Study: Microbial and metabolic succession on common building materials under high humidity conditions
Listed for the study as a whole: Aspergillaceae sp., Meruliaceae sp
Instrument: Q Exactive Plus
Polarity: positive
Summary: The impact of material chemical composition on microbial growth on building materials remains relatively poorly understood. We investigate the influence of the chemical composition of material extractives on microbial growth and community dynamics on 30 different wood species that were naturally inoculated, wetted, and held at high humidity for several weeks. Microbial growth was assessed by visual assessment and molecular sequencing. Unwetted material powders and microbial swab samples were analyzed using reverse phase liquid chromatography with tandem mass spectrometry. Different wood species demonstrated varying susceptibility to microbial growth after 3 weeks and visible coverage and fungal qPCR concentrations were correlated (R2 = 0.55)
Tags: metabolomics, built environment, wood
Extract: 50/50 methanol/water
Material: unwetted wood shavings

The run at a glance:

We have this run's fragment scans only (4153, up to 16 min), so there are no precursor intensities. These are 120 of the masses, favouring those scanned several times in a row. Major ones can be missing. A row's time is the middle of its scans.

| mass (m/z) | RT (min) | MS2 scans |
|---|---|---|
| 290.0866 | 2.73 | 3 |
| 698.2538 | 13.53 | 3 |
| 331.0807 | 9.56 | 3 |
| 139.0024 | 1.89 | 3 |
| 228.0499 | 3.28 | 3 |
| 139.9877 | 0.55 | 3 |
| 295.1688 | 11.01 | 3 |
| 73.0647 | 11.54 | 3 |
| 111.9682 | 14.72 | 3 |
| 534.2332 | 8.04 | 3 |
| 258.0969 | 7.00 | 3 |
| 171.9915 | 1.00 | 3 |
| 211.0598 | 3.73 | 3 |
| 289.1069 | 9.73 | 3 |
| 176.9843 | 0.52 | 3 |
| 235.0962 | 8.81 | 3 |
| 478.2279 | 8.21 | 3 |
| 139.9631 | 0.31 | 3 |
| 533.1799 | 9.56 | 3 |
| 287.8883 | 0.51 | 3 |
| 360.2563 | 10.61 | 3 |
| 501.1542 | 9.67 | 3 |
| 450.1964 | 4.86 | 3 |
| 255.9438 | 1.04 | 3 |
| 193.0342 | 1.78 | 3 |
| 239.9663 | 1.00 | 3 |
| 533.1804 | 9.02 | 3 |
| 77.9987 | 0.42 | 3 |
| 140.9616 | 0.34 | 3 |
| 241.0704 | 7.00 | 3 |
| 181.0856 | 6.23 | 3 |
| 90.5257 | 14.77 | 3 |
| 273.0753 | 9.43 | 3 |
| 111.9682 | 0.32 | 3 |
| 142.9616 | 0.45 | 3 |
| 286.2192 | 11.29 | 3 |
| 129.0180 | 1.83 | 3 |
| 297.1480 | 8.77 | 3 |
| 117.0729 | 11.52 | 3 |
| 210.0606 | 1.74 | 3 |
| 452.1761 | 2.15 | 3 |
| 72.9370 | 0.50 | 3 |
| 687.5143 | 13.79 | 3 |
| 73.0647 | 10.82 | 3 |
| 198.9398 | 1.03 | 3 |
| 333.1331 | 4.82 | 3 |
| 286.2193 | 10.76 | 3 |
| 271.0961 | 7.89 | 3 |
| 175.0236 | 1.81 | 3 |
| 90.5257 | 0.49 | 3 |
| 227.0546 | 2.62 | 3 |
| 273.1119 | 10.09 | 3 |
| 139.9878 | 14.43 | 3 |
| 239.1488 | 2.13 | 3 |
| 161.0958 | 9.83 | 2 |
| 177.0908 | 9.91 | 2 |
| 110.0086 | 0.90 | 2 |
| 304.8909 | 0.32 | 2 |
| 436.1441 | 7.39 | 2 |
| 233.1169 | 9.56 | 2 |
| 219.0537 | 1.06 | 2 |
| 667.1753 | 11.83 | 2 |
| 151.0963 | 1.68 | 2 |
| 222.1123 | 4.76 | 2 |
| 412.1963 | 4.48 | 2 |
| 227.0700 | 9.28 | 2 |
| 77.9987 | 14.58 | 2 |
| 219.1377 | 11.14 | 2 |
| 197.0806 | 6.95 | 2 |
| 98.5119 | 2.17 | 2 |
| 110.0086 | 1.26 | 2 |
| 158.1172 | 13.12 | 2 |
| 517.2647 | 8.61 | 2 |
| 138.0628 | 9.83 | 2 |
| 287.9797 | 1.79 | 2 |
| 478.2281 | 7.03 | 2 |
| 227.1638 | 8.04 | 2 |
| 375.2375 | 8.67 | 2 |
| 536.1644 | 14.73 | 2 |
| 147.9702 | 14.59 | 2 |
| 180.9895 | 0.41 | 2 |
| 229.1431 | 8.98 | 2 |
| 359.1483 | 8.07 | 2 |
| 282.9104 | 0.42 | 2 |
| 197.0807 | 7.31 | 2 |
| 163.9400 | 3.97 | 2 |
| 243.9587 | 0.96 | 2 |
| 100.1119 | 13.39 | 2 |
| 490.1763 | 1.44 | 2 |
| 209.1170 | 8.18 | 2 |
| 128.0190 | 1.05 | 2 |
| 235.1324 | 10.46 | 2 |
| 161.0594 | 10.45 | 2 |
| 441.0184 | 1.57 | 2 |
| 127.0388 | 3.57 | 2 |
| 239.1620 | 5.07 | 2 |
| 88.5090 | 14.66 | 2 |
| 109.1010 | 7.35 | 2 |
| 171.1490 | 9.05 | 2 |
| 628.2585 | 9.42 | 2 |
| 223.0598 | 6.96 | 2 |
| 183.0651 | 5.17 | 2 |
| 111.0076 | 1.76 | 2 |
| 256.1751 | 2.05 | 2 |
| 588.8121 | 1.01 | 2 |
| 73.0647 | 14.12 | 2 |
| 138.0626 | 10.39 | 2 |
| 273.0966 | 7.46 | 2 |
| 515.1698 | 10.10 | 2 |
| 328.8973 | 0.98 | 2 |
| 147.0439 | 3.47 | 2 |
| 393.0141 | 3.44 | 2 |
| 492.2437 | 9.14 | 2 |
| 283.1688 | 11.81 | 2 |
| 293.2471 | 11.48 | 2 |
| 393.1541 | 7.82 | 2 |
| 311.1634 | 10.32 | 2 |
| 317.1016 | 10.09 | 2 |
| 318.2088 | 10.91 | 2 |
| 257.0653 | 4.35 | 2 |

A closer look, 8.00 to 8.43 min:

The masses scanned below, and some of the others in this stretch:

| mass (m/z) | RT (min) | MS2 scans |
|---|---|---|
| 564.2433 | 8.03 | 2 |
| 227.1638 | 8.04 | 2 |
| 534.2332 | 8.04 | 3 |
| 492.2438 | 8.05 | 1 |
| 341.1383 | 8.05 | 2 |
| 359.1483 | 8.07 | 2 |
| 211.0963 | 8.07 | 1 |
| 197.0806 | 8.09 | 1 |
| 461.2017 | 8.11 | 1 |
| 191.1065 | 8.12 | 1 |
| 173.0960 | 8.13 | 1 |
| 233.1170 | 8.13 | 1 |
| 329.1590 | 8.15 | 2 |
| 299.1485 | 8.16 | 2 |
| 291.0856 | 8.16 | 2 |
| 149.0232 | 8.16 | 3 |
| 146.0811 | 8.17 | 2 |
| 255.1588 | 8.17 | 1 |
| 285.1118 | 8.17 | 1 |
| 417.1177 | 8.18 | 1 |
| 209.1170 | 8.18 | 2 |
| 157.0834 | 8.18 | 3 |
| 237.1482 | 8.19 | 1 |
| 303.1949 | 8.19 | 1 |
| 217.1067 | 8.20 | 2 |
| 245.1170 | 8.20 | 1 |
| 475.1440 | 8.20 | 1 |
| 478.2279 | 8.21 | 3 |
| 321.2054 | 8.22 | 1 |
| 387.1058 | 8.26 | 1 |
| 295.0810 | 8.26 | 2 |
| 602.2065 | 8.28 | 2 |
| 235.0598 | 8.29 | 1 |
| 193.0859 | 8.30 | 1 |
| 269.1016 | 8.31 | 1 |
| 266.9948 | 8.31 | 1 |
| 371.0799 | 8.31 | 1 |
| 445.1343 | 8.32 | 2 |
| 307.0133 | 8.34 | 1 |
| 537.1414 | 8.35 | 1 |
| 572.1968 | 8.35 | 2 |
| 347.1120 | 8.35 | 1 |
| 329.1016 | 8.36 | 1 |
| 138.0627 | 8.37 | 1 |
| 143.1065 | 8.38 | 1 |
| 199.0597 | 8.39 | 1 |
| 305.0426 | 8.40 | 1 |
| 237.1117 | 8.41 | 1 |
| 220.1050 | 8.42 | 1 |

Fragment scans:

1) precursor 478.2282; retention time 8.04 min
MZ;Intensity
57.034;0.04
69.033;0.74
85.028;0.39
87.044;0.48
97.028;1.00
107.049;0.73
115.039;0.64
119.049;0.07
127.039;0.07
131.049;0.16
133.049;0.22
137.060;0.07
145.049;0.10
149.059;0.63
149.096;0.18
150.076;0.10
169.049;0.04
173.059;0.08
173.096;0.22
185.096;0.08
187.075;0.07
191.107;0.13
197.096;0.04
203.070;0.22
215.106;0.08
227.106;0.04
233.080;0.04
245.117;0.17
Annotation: Level 2: C21H32O11 | [M+NH4]+ | CC(CCc1ccc(O)cc1)OC1OC(COC2OCC(O)(CO)C2O)C(O)C(O)C1O No standard was run, so an isomer is possible. Compound class: Lipids and lipid-like molecules > Fatty Acyls.
Assigned peaks: m/z 57.034 C3H5O+; m/z 69.033 C4H5O+; m/z 85.028 C4H5O2+; m/z 87.044 C4H7O2+; m/z 97.028 C5H5O2+; m/z 107.049 C7H7O+; m/z 115.039 C5H7O3+; m/z 119.049 C8H7O+; m/z 127.039 C6H7O3+; m/z 131.049 C9H7O+; m/z 133.049 C5H9O4+; m/z 137.060 C8H9O2+; m/z 145.049 C6H9O4+; m/z 149.059 C9H9O2+; m/z 149.096 C10H13O+; m/z 150.076 C5H12NO4+; m/z 169.049 C8H9O4+; m/z 173.059 C11H9O2+; m/z 173.096 C12H13O+; m/z 185.096 C13H13O+; m/z 187.075 C12H11O2+; m/z 191.107 C12H15O2+; m/z 197.096 C14H13O+; m/z 203.070 C12H11O3+; m/z 215.106 C14H15O2+; m/z 227.106 C15H15O2+; m/z 233.080 C13H13O4+; m/z 245.117 C15H17O3+

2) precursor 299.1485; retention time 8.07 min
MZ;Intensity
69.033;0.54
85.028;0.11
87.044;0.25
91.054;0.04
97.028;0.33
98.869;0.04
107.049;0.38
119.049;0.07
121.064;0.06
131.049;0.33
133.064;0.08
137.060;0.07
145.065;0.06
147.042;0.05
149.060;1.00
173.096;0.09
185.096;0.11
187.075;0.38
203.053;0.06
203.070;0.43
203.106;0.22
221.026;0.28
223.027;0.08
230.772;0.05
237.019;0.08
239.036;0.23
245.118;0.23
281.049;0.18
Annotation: Likely formula C15H22O6 ([M+H]+, ion C15H23O6+). Confidence 0.93.
Assigned peaks: m/z 69.033 C4H5O+; m/z 85.028 C4H5O2+; m/z 87.044 C4H7O2+; m/z 91.054 C7H7+; m/z 97.028 C5H5O2+; m/z 107.049 C7H7O+; m/z 119.049 C8H7O+; m/z 121.064 C8H9O+; m/z 131.049 C9H7O+; m/z 133.064 C9H9O+; m/z 137.060 C8H9O2+; m/z 145.065 C10H9O+; m/z 149.060 C9H9O2+; m/z 173.096 C12H13O+; m/z 185.096 C13H13O+; m/z 187.075 C12H11O2+; m/z 203.070 C12H11O3+; m/z 203.106 C13H15O2+; m/z 245.118 C15H17O3+ loss of 3 H2O

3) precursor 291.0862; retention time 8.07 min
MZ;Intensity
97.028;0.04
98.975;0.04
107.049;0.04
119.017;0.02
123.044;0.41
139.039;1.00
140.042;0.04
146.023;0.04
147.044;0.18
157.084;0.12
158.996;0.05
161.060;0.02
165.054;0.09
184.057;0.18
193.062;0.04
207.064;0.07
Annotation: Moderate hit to epicatechin, Oc1cc(O)c2c(c1)OC(c1ccc(O)c(O)c1)C(O)C2; C15H14O6 as [M+H]+. The formula is firmer than the structure. The spectrum does not separate it from 3`,4,4`,5,7-Pentahydroxyflavan (Oc1cc(O)c2c(c1)OC(c1ccc(O)c(O)c1)CC2O). Compound class: Phenylpropanoids and polyketides > Flavonoids.
Assigned peaks: m/z 123.044 C7H7O2+; m/z 139.039 C7H7O3+; m/z 147.044 C9H7O2+; m/z 161.060 C10H9O2+; m/z 165.054 C9H9O3+; m/z 207.064 C11H11O4+ loss of C4H4O2

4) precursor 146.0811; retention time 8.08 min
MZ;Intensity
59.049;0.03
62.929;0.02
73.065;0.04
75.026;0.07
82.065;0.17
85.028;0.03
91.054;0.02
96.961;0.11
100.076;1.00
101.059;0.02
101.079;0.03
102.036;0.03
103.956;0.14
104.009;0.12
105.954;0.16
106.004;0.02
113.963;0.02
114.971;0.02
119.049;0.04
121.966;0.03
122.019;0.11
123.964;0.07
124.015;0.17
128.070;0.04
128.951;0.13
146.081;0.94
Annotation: Likely formula C6H11NO3 ([M+H]+, ion C6H12NO3+). Confidence 0.96. Likely class: Carboxylic acids and derivatives.
Assigned peaks: m/z 82.065 C5H8N+ loss of CH2O2 + H2O; m/z 100.076 C5H10NO+ loss of CH2O2; m/z 146.081 C6H12NO3+ (precursor)
Ranked candidates for C6H11NO3 [M+H]+: CN1CC(O)CC1C(=O)O: 0.06; O=C(O)C1CCC(O)CN1: 0.06; O=C(O)C1CC(O)CCN1: 0.03; other: 0.85

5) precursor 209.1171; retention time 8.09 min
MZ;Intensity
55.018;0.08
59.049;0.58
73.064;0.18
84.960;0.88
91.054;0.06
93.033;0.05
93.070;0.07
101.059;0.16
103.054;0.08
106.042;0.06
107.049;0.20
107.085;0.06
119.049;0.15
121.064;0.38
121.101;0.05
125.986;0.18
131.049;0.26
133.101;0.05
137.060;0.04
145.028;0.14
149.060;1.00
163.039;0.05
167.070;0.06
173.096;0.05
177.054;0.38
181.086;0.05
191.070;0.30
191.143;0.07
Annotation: The ion is C12H17O3+. Confidence 0.99.
Assigned peaks: m/z 55.018 C3H3O+; m/z 59.049 C3H7O+; m/z 73.064 C4H9O+; m/z 91.054 C7H7+; m/z 93.033 C6H5O+; m/z 93.070 C7H9+; m/z 101.059 C5H9O2+; m/z 103.054 C8H7+; m/z 107.049 C7H7O+; m/z 107.085 C8H11+; m/z 119.049 C8H7O+ loss of C4H10O2; m/z 121.064 C8H9O+ loss of C4H8O2; m/z 121.101 C9H13+ loss of C3H4O3; m/z 131.049 C9H7O+; m/z 133.101 C10H13+ loss of C2H4O3; m/z 137.060 C8H9O2+ loss of C4H8O; m/z 149.060 C9H9O2+ loss of C3H8O; m/z 167.070 C9H11O3+ loss of C3H6; m/z 173.096 C12H13O+ loss of 2 H2O; m/z 181.086 C10H13O3+ loss of C2H4

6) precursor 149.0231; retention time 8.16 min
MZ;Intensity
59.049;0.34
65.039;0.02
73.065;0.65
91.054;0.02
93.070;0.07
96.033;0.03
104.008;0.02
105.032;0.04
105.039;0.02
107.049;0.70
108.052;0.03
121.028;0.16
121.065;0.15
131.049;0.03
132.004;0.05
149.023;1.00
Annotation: Tentative composition C8H5O3+. This spectrum alone may not be enough to confirm it. Much of the strong signal is not assigned to this ion.

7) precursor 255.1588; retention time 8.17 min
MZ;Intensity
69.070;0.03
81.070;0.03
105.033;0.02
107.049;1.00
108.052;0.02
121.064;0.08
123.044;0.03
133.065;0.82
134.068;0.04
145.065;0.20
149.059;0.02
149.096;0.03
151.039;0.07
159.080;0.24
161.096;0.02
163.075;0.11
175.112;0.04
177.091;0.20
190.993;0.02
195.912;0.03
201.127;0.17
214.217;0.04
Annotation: Tentative composition C14H23O4+. Confidence 0.87.
Assigned peaks: m/z 107.049 C7H7O+; m/z 121.064 C8H9O+; m/z 133.065 C9H9O+; m/z 159.080 C11H11O+; m/z 175.112 C12H15O+; m/z 177.091 C11H13O2+; m/z 201.127 C14H17O+ loss of 3 H2O

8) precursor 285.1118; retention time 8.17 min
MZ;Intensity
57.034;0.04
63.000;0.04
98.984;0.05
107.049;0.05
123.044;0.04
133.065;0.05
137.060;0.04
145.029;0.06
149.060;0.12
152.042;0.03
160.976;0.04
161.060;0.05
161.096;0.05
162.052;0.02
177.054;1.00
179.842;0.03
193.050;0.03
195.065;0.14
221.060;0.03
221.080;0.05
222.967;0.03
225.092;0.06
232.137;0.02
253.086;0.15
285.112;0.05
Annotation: The ion is C17H17O4+. Confidence 1.00.
Assigned peaks: m/z 107.049 C7H7O+; m/z 123.044 C7H7O2+; m/z 133.065 C9H9O+; m/z 145.029 C9H5O2+; m/z 149.060 C9H9O2+; m/z 161.060 C10H9O2+; m/z 161.096 C11H13O+; m/z 177.054 C10H9O3+; m/z 195.065 C10H11O4+ loss of C7H6; m/z 221.080 C12H13O4+ loss of C5H4; m/z 225.092 C15H13O2+ loss of C2H4O2; m/z 253.086 C16H13O3+ loss of CH4O; m/z 285.112 C17H17O4+ (precursor)

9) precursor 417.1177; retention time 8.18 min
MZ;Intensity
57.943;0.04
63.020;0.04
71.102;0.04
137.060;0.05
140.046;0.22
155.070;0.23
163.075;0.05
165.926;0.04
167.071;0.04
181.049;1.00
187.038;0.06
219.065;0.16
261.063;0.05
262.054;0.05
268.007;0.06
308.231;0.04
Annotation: Likely formula C21H20O9 ([M+H]+, ion C21H21O9+). Confidence 0.85.
Assigned peaks: m/z 137.060 C8H9O2+; m/z 140.046 C7H8O3+•; m/z 155.070 C8H11O3+; m/z 163.075 C10H11O2+; m/z 181.049 C9H9O4+; m/z 187.038 C11H7O3+; m/z 219.065 C12H11O4+

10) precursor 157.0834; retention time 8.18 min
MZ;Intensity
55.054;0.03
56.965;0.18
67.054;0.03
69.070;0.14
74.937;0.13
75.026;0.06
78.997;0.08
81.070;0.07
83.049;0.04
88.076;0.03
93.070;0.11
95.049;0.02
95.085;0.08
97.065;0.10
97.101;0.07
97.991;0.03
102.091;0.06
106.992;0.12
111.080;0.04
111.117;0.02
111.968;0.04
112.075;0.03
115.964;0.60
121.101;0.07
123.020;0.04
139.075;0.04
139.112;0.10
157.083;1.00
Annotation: The ion is C6H14NaO3+. Another ion of the same compound would help confirm this.

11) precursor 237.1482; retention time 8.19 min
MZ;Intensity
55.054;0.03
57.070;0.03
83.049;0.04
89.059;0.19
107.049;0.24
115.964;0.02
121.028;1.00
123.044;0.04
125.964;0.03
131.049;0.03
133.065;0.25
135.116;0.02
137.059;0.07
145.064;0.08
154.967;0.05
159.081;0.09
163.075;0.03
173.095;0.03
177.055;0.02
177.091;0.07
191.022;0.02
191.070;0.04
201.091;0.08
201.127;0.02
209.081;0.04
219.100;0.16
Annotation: Likely formula C14H20O3 ([M+H]+, ion C14H21O3+). Confidence 0.98.
Assigned peaks: m/z 107.049 C7H7O+; m/z 121.028 C7H5O2+; m/z 133.065 C9H9O+; m/z 137.059 C8H9O2+; m/z 159.081 C11H11O+; m/z 177.091 C11H13O2+ loss of C3H8O

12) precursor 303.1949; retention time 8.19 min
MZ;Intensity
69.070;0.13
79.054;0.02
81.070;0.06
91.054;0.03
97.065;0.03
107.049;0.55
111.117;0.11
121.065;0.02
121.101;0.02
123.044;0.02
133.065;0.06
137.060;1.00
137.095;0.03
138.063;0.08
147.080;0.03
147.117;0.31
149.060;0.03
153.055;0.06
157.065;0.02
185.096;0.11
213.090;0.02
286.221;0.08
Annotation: Likely formula C19H26O3 ([M+H]+, ion C19H27O3+). Confidence 0.84.
Assigned peaks: m/z 69.070 C5H9+; m/z 81.070 C6H9+; m/z 107.049 C7H7O+; m/z 111.117 C8H15+; m/z 133.065 C9H9O+; m/z 137.060 C8H9O2+; m/z 147.117 C11H15+; m/z 153.055 C8H9O3+; m/z 185.096 C13H13O+
Ranked candidates for C19H26O3 [M+H]+: COOc1ccc2c(c1)CCC1C2CCC2(C)C(O)CCC12: 0.06; CC12CCC3c4ccc(OCO)cc4CCC3C1CCC2O: 0.04; other: 0.90

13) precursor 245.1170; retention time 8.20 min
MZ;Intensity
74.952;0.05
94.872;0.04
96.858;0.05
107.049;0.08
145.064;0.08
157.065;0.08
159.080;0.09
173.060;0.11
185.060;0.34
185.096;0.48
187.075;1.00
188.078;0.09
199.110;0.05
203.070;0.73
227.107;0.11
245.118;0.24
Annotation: The ion is C15H17O3+. Confidence 1.00.
Assigned peaks: m/z 107.049 C7H7O+; m/z 145.064 C10H9O+; m/z 157.065 C11H9O+ loss of C4H8O2; m/z 159.080 C11H11O+ loss of C4H6O2; m/z 173.060 C11H9O2+ loss of C4H8O; m/z 185.060 C12H9O2+ loss of C3H8O; m/z 185.096 C13H13O+ loss of C2H4O2; m/z 187.075 C12H11O2+ loss of C3H6O; m/z 199.110 C14H15O+ loss of CH2O2; m/z 203.070 C12H11O3+ loss of C3H6; m/z 227.107 C15H15O2+ loss of H2O; m/z 245.118 C15H17O3+ (precursor)

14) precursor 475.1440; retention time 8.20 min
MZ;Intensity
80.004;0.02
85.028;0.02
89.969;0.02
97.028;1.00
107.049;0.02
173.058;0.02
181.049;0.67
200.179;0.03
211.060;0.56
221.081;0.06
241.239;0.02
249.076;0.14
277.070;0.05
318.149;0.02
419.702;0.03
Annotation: The ion is C20H27O13+. Confidence 0.98. Likely class: Tannins.
Assigned peaks: m/z 97.028 C5H5O2+; m/z 181.049 C9H9O4+; m/z 211.060 C10H11O5+; m/z 221.081 C12H13O4+; m/z 249.076 C13H13O5+; m/z 277.070 C14H13O6+

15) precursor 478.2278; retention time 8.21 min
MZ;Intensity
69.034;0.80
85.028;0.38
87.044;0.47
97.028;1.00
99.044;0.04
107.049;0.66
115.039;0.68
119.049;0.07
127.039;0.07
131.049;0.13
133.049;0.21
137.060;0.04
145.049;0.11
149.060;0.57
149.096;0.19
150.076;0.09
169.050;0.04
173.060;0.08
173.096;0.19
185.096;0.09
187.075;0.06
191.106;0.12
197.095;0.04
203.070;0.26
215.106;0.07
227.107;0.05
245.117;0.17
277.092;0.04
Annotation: C21H32O11, [M+NH4]+, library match (level 2). SMILES CC(CCc1ccc(O)cc1)OC1OC(COC2OCC(O)(CO)C2O)C(O)C(O)C1O Isomers are not excluded. (Lipids and lipid-like molecules > Fatty Acyls).
Assigned peaks: m/z 69.034 C4H5O+; m/z 85.028 C4H5O2+; m/z 87.044 C4H7O2+; m/z 97.028 C5H5O2+; m/z 99.044 C5H7O2+; m/z 107.049 C7H7O+; m/z 115.039 C5H7O3+; m/z 119.049 C8H7O+; m/z 127.039 C6H7O3+; m/z 131.049 C9H7O+; m/z 133.049 C5H9O4+; m/z 137.060 C8H9O2+; m/z 145.049 C6H9O4+; m/z 149.060 C9H9O2+; m/z 149.096 C10H13O+; m/z 150.076 C5H12NO4+; m/z 169.050 C8H9O4+; m/z 173.060 C11H9O2+; m/z 173.096 C12H13O+; m/z 185.096 C13H13O+; m/z 187.075 C12H11O2+; m/z 191.106 C12H15O2+; m/z 197.095 C14H13O+; m/z 203.070 C12H11O3+; m/z 215.106 C14H15O2+; m/z 227.107 C15H15O2+; m/z 245.117 C15H17O3+

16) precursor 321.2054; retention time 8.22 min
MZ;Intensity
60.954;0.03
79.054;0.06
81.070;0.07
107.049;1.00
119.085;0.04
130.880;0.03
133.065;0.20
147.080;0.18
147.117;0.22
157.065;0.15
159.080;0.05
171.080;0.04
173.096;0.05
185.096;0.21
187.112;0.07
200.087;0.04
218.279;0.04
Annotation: The ion is C19H29O4+. Confidence 0.91.
Assigned peaks: m/z 79.054 C6H7+; m/z 81.070 C6H9+; m/z 107.049 C7H7O+; m/z 133.065 C9H9O+; m/z 147.080 C10H11O+; m/z 147.117 C11H15+; m/z 157.065 C11H9O+; m/z 159.080 C11H11O+; m/z 173.096 C12H13O+; m/z 187.112 C13H15O+

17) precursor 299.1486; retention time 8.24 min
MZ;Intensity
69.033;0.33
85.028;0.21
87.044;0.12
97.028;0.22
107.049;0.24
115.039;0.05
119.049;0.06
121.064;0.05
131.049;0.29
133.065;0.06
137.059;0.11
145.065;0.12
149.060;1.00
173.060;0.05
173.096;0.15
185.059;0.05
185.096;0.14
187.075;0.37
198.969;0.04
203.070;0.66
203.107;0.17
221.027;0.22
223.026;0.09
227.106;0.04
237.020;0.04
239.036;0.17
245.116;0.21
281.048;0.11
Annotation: Likely formula C15H22O6 ([M+H]+, ion C15H23O6+). Confidence 0.93.
Assigned peaks: m/z 69.033 C4H5O+; m/z 85.028 C4H5O2+; m/z 87.044 C4H7O2+; m/z 97.028 C5H5O2+; m/z 107.049 C7H7O+; m/z 115.039 C5H7O3+; m/z 119.049 C8H7O+; m/z 121.064 C8H9O+; m/z 131.049 C9H7O+; m/z 133.065 C9H9O+; m/z 137.059 C8H9O2+; m/z 145.065 C10H9O+; m/z 149.060 C9H9O2+; m/z 173.096 C12H13O+; m/z 185.059 C12H9O2+; m/z 185.096 C13H13O+; m/z 187.075 C12H11O2+; m/z 203.070 C12H11O3+; m/z 203.107 C13H15O2+; m/z 227.106 C15H15O2+; m/z 245.116 C15H17O3+ loss of 3 H2O

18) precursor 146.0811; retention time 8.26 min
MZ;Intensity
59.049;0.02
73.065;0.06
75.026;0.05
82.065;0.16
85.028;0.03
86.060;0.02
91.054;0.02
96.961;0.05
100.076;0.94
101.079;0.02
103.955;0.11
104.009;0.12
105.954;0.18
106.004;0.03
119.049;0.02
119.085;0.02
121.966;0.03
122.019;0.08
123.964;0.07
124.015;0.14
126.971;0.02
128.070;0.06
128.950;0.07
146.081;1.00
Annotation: Likely formula C6H11NO3 ([M+H]+, ion C6H12NO3+). Confidence 0.97. Likely class: Carboxylic acids and derivatives.
Assigned peaks: m/z 73.065 C4H9O+ loss of C2H3NO2; m/z 82.065 C5H8N+ loss of CH2O2 + H2O; m/z 100.076 C5H10NO+ loss of CH2O2; m/z 128.070 C6H10NO2+ loss of H2O; m/z 146.081 C6H12NO3+ (precursor)
Ranked candidates for C6H11NO3 [M+H]+: CN1CC(O)CC1C(=O)O: 0.06; O=C(O)C1CCC(O)CN1: 0.06; O=C(O)C1CC(O)CCN1: 0.03; other: 0.85

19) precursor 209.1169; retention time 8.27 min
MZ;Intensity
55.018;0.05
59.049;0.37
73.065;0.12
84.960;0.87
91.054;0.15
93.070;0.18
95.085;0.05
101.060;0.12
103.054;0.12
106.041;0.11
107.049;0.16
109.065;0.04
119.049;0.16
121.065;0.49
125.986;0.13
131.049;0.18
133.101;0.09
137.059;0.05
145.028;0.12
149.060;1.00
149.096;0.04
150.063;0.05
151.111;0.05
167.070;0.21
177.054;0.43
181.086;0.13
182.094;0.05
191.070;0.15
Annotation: Likely formula C12H16O3 ([M+H]+, ion C12H17O3+). Confidence 0.72.
Assigned peaks: m/z 55.018 C3H3O+; m/z 59.049 C3H7O+; m/z 73.065 C4H9O+; m/z 91.054 C7H7+; m/z 93.070 C7H9+; m/z 95.085 C7H11+; m/z 101.060 C5H9O2+; m/z 103.054 C8H7+; m/z 106.041 C7H6O+•; m/z 107.049 C7H7O+; m/z 109.065 C7H9O+; m/z 119.049 C8H7O+ loss of C4H10O2; m/z 121.065 C8H9O+ loss of C4H8O2; m/z 131.049 C9H7O+; m/z 133.101 C10H13+ loss of C2H4O3; m/z 137.059 C8H9O2+ loss of C4H8O; m/z 149.060 C9H9O2+ loss of C3H8O; m/z 151.111 C10H15O+ loss of C2H2O2; m/z 167.070 C9H11O3+ loss of C3H6; m/z 181.086 C10H13O3+ loss of C2H4

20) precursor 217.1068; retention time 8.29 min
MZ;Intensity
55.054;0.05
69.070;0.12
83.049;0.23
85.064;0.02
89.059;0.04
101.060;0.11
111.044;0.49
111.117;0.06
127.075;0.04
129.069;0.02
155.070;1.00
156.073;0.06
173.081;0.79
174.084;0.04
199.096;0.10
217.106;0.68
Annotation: The ion is C10H17O5+. Confidence 0.99.
Assigned peaks: m/z 55.054 C4H7+; m/z 69.070 C5H9+; m/z 83.049 C5H7O+; m/z 89.059 C4H9O2+; m/z 101.060 C5H9O2+; m/z 111.044 C6H7O2+; m/z 111.117 C8H15+; m/z 155.070 C8H11O3+ loss of C2H6O2; m/z 173.081 C8H13O4+ loss of C2H4O; m/z 199.096 C10H15O4+ loss of H2O; m/z 217.106 C10H17O5+ (precursor)

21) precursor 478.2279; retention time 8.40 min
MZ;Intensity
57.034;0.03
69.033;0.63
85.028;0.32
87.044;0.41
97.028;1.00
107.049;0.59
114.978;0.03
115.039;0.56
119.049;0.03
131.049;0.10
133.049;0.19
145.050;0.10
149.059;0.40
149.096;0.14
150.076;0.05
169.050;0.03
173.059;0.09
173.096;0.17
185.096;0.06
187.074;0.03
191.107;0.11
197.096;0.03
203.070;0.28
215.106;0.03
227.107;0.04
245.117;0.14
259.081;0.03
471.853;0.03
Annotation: [M+NH4]+ of C21H32O11; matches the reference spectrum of C1(OC(C)CCc2ccc(O)cc2)OC(COC2OCC(O)(CO)C2O)C(O)C(O)C1O. Regioisomers cannot be ruled out by MS2. (Lipids and lipid-like molecules > Fatty Acyls).
Assigned peaks: m/z 57.034 C3H5O+; m/z 69.033 C4H5O+; m/z 85.028 C4H5O2+; m/z 87.044 C4H7O2+; m/z 97.028 C5H5O2+; m/z 107.049 C7H7O+; m/z 115.039 C5H7O3+; m/z 119.049 C8H7O+; m/z 131.049 C9H7O+; m/z 133.049 C5H9O4+; m/z 145.050 C6H9O4+; m/z 149.059 C9H9O2+; m/z 149.096 C10H13O+; m/z 150.076 C5H12NO4+; m/z 169.050 C8H9O4+; m/z 173.059 C11H9O2+; m/z 173.096 C12H13O+; m/z 185.096 C13H13O+; m/z 191.107 C12H15O2+; m/z 197.096 C14H13O+; m/z 203.070 C12H11O3+; m/z 215.106 C14H15O2+; m/z 227.107 C15H15O2+; m/z 245.117 C15H17O3+

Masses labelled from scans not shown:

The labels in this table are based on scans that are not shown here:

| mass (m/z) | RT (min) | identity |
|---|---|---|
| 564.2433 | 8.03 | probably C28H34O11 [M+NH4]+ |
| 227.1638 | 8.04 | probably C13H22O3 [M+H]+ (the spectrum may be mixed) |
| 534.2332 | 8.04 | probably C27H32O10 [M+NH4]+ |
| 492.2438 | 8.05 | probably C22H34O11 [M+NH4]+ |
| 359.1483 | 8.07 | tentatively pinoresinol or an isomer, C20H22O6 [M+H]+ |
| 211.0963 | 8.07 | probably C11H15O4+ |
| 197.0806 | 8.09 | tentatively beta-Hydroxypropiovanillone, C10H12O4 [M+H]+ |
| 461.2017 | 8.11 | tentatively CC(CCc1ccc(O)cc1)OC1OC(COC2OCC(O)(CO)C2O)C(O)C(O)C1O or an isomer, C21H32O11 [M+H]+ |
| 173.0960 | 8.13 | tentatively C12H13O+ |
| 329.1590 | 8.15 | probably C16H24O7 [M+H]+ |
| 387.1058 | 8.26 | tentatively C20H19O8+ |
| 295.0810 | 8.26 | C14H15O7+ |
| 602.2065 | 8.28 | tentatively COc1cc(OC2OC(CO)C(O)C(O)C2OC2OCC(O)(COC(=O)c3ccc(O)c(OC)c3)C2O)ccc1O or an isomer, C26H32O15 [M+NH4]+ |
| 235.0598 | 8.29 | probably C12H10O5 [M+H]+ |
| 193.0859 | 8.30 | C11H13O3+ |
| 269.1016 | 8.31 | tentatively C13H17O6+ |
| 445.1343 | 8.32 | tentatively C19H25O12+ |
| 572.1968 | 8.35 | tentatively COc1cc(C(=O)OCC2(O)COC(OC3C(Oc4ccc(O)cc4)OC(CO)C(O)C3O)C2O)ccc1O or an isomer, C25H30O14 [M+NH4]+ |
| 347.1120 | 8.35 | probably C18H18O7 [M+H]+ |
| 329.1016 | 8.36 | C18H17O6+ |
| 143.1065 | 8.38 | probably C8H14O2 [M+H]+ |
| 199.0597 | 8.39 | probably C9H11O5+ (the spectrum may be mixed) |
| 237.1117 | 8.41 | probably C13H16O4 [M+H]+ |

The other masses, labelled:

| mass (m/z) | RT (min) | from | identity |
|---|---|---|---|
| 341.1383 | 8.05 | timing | probably [M+H-H2O]+ of the molecule that gives 359.1483 (tentatively pinoresinol or an isomer) |
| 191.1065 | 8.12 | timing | probably [M+H-H2O]+ of the molecule that gives 209.1170 (C12H16O3) |
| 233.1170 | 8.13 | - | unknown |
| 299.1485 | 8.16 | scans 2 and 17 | probably C15H22O6 [M+H]+ |
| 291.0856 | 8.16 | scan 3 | tentatively epicatechin or an isomer, C15H14O6 [M+H]+ |
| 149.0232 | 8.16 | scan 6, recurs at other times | tentatively C8H5O3+ (the spectrum may be mixed) (perhaps background, or a peak's tail) |
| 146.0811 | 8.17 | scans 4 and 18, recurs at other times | probably C6H11NO3 [M+H]+ (perhaps background, or a peak's tail) |
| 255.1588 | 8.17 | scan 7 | tentatively C14H23O4+ |
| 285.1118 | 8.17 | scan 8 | C17H17O4+ |
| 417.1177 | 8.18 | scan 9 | probably C21H20O9 [M+H]+ |
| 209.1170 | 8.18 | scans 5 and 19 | probably C12H16O3 [M+H]+ |
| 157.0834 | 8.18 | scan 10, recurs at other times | probably C6H14NaO3+ (perhaps background, or a peak's tail) |
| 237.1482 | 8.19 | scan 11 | probably C14H20O3 [M+H]+ |
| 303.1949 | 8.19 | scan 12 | probably C19H26O3 [M+H]+ |
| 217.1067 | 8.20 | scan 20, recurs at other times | C10H17O5+ (perhaps background, or a peak's tail) |
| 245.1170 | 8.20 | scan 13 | C15H17O3+ |
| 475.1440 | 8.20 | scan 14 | C20H27O13+ |
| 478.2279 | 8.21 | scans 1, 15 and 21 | putatively CC(CCc1ccc(O)cc1)OC1OC(COC2OCC(O)(CO)C2O)C(O)C(O)C1O or an isomer, C21H32O11 [M+NH4]+ |
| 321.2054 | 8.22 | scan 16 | C19H29O4+ |
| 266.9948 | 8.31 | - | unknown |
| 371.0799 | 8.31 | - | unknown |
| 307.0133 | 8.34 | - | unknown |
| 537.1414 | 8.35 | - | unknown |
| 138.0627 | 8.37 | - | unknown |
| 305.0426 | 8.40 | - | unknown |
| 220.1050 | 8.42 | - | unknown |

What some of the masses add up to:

- At 8.07 min, 2 masses probably come from one molecule, tentatively pinoresinol or an isomer (C20H22O6): 359.1483 [M+H]+ and 341.1383 [M+H-H2O]+.
- At 8.18 min, 2 masses probably come from one molecule, C12H16O3: 209.1170 [M+H]+ and 191.1065 [M+H-H2O]+.